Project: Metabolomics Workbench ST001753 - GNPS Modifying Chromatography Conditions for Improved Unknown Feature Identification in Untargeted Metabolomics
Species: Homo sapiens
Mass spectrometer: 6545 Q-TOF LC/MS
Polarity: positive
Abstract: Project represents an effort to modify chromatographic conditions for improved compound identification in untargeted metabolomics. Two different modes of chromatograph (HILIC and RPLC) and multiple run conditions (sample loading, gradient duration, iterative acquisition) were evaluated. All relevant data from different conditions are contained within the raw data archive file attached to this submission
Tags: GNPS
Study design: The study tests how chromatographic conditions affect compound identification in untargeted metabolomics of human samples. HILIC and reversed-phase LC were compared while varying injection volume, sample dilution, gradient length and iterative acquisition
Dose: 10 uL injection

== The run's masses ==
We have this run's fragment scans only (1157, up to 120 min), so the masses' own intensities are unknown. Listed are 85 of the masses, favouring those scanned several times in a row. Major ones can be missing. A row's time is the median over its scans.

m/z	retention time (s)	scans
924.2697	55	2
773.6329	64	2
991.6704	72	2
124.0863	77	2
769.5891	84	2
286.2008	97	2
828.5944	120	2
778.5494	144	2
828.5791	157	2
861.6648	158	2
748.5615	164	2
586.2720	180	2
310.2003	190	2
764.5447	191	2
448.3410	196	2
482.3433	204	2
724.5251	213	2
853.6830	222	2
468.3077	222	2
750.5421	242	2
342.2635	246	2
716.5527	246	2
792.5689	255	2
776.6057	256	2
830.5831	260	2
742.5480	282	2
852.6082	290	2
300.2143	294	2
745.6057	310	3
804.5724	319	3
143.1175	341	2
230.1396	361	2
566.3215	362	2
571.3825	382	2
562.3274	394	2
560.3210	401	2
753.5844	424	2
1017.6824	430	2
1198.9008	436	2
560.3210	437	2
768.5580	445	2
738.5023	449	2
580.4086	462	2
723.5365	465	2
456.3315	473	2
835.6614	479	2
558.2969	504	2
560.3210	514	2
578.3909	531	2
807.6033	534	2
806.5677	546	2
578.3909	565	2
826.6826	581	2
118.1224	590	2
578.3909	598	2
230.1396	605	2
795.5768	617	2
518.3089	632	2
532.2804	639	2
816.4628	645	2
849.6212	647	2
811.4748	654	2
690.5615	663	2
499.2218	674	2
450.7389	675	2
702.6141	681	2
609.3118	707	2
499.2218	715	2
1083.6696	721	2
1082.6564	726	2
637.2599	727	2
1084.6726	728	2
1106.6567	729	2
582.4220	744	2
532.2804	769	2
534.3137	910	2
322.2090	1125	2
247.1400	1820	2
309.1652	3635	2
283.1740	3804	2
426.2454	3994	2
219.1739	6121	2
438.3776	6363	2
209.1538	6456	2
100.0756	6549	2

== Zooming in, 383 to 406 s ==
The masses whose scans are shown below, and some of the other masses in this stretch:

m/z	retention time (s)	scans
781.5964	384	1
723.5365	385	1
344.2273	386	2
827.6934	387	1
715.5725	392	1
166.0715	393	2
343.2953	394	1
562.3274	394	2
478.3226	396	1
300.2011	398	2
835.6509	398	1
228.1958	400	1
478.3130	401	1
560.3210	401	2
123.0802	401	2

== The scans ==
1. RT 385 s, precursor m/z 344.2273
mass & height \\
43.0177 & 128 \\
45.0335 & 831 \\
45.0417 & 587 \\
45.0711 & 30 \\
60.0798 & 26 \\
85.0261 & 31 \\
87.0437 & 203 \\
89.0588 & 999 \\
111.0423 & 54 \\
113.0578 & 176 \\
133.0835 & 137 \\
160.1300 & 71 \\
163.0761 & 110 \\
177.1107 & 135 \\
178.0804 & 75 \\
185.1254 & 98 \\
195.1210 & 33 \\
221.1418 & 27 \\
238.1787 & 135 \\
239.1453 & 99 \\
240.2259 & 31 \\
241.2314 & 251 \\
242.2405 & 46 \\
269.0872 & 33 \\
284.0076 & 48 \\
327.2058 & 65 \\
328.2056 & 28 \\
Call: By mass alone: 89.0588 C4H9O2+, 87.0437 C4H7O2+, 45.0335 C2H5O+, 43.0177 C2H3O+.

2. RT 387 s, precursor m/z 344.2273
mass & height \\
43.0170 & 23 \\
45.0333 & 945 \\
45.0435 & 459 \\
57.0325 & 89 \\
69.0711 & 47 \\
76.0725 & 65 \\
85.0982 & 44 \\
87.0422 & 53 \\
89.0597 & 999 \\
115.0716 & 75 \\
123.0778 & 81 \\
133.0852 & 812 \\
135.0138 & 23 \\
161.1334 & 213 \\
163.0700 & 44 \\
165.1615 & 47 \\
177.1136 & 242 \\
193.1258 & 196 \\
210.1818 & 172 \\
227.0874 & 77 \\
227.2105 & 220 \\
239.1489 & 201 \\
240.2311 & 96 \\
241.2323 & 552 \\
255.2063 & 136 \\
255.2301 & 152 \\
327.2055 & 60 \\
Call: By mass alone: 89.0597 C4H9O2+, 57.0325 C3H5O+, 45.0333 C2H5O+.

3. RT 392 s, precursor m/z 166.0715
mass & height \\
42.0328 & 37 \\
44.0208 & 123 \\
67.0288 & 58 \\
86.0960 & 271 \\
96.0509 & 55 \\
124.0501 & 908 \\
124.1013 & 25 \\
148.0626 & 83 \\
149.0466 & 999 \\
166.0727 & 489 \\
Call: C6H8N5O+; most likely C6H7N5O as [M+H]+. No structure assigned.

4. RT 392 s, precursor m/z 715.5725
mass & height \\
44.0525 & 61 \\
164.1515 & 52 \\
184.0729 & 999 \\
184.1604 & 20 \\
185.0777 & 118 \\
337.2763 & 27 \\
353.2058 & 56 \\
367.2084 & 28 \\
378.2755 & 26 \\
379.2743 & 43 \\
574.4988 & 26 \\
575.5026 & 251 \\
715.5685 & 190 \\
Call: Fragments are those of a sphingomyelin. Mass fits SM 35:2;O2, C40H79N2O6P, as [M+H]+.

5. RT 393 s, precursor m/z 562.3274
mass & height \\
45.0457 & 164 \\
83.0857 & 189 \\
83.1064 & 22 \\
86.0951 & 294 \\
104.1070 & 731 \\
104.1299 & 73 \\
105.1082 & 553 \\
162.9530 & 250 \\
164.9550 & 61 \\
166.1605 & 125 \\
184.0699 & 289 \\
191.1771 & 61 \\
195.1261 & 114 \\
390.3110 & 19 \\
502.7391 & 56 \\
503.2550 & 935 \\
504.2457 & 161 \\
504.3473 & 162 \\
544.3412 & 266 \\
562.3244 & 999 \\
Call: Composition C26H54KNO7P+; not identified further. A better scan would help confirm this.

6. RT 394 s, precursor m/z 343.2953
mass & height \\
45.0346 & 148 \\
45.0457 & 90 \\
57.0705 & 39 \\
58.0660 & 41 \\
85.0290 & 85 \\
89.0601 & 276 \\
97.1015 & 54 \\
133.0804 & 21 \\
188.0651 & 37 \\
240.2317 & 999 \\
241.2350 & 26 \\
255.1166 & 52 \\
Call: Composition C19H39N2O3+; not identified further. Confidence 1.00.
Peak formulas, by exact mass: 85.0290: C4H5O2+; 97.1015: C7H13+; 240.2317: C15H30NO+

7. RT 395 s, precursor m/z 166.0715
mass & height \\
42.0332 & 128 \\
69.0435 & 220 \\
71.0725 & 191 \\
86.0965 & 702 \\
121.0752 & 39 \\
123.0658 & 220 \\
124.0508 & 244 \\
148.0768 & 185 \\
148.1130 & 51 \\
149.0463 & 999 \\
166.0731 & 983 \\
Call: C6H8N5O+; most likely C6H7N5O as [M+H]+. No structure assigned. Confidence 0.75.
Peak formulas, by exact mass: 42.0332: C2H4N+; 123.0658: C5H7N4+; 124.0508: C5H6N3O+; 149.0463: C6H5N4O+; 166.0731: precursor

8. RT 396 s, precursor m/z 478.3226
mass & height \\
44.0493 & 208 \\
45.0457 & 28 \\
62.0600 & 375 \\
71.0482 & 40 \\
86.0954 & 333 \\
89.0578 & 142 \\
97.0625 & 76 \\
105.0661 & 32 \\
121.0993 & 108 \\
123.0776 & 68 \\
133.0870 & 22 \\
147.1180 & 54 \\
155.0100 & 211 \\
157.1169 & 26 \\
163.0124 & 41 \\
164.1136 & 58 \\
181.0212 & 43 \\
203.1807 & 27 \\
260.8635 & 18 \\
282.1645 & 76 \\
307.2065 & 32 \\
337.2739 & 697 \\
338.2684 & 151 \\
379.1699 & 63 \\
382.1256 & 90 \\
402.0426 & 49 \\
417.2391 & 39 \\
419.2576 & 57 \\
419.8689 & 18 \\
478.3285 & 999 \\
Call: By mass alone: 86.0954 C5H12N+, 62.0600 C2H8NO+, 44.0493 C2H6N+.

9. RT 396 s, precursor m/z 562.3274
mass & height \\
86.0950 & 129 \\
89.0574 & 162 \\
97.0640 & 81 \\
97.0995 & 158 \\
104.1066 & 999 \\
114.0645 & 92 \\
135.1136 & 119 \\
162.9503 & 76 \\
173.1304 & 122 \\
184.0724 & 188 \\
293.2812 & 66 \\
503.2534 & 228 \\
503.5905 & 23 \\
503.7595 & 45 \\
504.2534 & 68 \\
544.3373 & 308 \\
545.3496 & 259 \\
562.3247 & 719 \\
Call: Lipid LPC 18:0 (C26H54NO7P, [M+K]+); chains and positions are not fixed. Confidence 0.93.
Peak formulas, by exact mass: 97.0640: C6H9O+; 104.1066: C5H14NO+; 503.2534: C23H45KO7P+; 562.3247: precursor

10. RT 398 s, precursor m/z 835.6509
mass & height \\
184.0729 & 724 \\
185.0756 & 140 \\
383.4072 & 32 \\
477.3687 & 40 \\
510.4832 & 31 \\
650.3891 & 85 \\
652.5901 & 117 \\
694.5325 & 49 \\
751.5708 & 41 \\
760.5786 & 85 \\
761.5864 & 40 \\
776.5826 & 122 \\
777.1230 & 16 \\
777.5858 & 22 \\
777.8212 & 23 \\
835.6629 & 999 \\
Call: A weak lead: PS O-39:1, C45H88NO9P, [M+NH4]+. Confidence 0.53.
Peak formulas, by exact mass: 477.3687: C26H54O5P+; 751.5708: C43H80N2O6P+

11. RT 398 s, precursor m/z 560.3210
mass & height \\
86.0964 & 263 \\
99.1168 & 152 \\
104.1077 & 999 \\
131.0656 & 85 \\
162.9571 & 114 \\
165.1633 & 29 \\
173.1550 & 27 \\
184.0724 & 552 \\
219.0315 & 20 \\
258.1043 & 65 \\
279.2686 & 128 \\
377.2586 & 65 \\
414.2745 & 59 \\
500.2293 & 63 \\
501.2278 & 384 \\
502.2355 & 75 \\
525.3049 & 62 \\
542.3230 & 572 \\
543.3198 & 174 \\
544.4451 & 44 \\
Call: By mass alone: 99.1168 C7H15+, 86.0964 C5H12N+.

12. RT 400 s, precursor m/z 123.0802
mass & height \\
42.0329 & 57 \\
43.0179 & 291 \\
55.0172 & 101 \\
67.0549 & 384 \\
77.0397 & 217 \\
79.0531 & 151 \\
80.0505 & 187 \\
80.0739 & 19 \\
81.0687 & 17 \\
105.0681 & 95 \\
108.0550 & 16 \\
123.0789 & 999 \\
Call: C8H11O+; most likely C8H10O as [M+H]+. No structure assigned. Confidence 0.78.
Peak formulas, by exact mass: 43.0179: C2H3O+; 55.0172: C3H3O+; 67.0549: C5H7+; 79.0531: C6H7+; 81.0687: C6H9+; 123.0789: precursor

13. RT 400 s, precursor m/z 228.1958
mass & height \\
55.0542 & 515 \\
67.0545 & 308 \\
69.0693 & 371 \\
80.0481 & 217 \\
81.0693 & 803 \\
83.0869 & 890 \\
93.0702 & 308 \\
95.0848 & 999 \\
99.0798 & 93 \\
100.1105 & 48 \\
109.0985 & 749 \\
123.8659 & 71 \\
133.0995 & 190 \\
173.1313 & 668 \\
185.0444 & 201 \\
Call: Composition C13H26NO2+; not identified further. Confidence 1.00.
Peak formulas, by exact mass: 55.0542: C4H7+; 67.0545: C5H7+; 69.0693: C5H9+; 81.0693: C6H9+; 93.0702: C7H9+; 95.0848: C7H11+; 99.0798: C6H11O+

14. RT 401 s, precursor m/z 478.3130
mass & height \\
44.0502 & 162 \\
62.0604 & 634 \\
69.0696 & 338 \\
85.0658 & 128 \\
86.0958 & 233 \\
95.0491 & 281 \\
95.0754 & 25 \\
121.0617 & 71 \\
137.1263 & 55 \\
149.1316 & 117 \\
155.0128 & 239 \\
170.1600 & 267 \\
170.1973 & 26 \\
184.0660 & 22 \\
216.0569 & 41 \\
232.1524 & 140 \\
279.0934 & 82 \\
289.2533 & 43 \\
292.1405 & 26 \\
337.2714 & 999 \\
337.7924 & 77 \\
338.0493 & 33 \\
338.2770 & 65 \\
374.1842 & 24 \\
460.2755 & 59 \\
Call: By mass alone: 149.1316 C11H17+, 95.0491 C6H7O+, 86.0958 C5H12N+, 69.0696 C5H9+, 62.0604 C2H8NO+, 44.0502 C2H6N+.

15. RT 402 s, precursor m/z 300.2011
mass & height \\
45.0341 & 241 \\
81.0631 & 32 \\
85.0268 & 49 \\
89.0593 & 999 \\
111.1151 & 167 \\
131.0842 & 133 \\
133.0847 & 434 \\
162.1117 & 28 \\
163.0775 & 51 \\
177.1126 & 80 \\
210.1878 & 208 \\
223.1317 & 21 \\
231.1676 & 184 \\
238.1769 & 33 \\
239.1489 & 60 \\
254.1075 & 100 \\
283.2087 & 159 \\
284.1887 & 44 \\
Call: Likely Hexaethylene glycol, OCCOCCOCCOCCOCCOCCO or a close isomer (C12H26O7, [M+NH4]+). Confidence 0.77.
Chance of each structure for C12H26O7 [M+NH4]+: Hexaethylene glycol, OCCOCCOCCOCCOCCOCCO 0.42; none of these 0.58
Peak formulas, by exact mass: 45.0341: C2H5O+; 89.0593: C4H9O2+; 131.0842: C10H11+; 133.0847: C6H13O3+; 239.1489: C10H23O6+

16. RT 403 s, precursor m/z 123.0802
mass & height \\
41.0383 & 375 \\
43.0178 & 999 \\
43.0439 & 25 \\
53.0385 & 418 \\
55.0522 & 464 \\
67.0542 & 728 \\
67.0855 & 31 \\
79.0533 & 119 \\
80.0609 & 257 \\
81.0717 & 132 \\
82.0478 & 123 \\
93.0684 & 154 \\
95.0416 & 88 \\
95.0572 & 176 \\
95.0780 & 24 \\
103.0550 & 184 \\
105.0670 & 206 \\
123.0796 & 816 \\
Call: C8H11O+; most likely C8H10O as [M+H]+. No structure assigned. A better scan would help confirm this. Confidence 0.73.
Peak formulas, by exact mass: 41.0383: C3H5+; 43.0178: C2H3O+; 53.0385: C4H5+; 67.0542: C5H7+; 79.0533: C6H7+; 123.0796: precursor

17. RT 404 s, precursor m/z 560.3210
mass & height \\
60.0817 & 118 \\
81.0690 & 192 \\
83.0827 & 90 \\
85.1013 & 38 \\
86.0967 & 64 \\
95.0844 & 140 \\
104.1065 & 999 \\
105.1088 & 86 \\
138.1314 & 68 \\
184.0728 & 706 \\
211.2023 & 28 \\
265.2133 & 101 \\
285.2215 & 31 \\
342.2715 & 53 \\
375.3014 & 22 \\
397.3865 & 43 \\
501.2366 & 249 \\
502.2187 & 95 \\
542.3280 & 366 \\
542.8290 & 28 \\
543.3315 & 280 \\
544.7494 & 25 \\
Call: By mass alone: 104.1065 C5H14NO+, 95.0844 C7H11+, 86.0967 C5H12N+, 81.0690 C6H9+.

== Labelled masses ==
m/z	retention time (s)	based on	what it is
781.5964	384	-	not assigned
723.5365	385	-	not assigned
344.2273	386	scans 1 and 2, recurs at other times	not assigned (perhaps background, or a peak's tail)
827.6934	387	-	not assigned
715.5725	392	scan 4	SM 35:2;O2, C40H79N2O6P [M+H]+
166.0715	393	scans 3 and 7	probably C6H7N5O [M+H]+
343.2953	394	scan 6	C19H39N2O3+
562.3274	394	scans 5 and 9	LPC 18:0, C26H54NO7P [M+K]+
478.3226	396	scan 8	not assigned
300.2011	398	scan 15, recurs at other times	likely Hexaethylene glycol or an isomer, C12H26O7 [M+NH4]+, usually a lab contaminant (perhaps background, or a peak's tail)
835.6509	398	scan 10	tentatively PS O-39:1, C45H88NO9P [M+NH4]+
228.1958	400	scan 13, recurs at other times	C13H26NO2+ (perhaps background, or a peak's tail)
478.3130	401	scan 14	not assigned
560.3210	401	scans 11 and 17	not assigned
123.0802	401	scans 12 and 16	probably C8H10O [M+H]+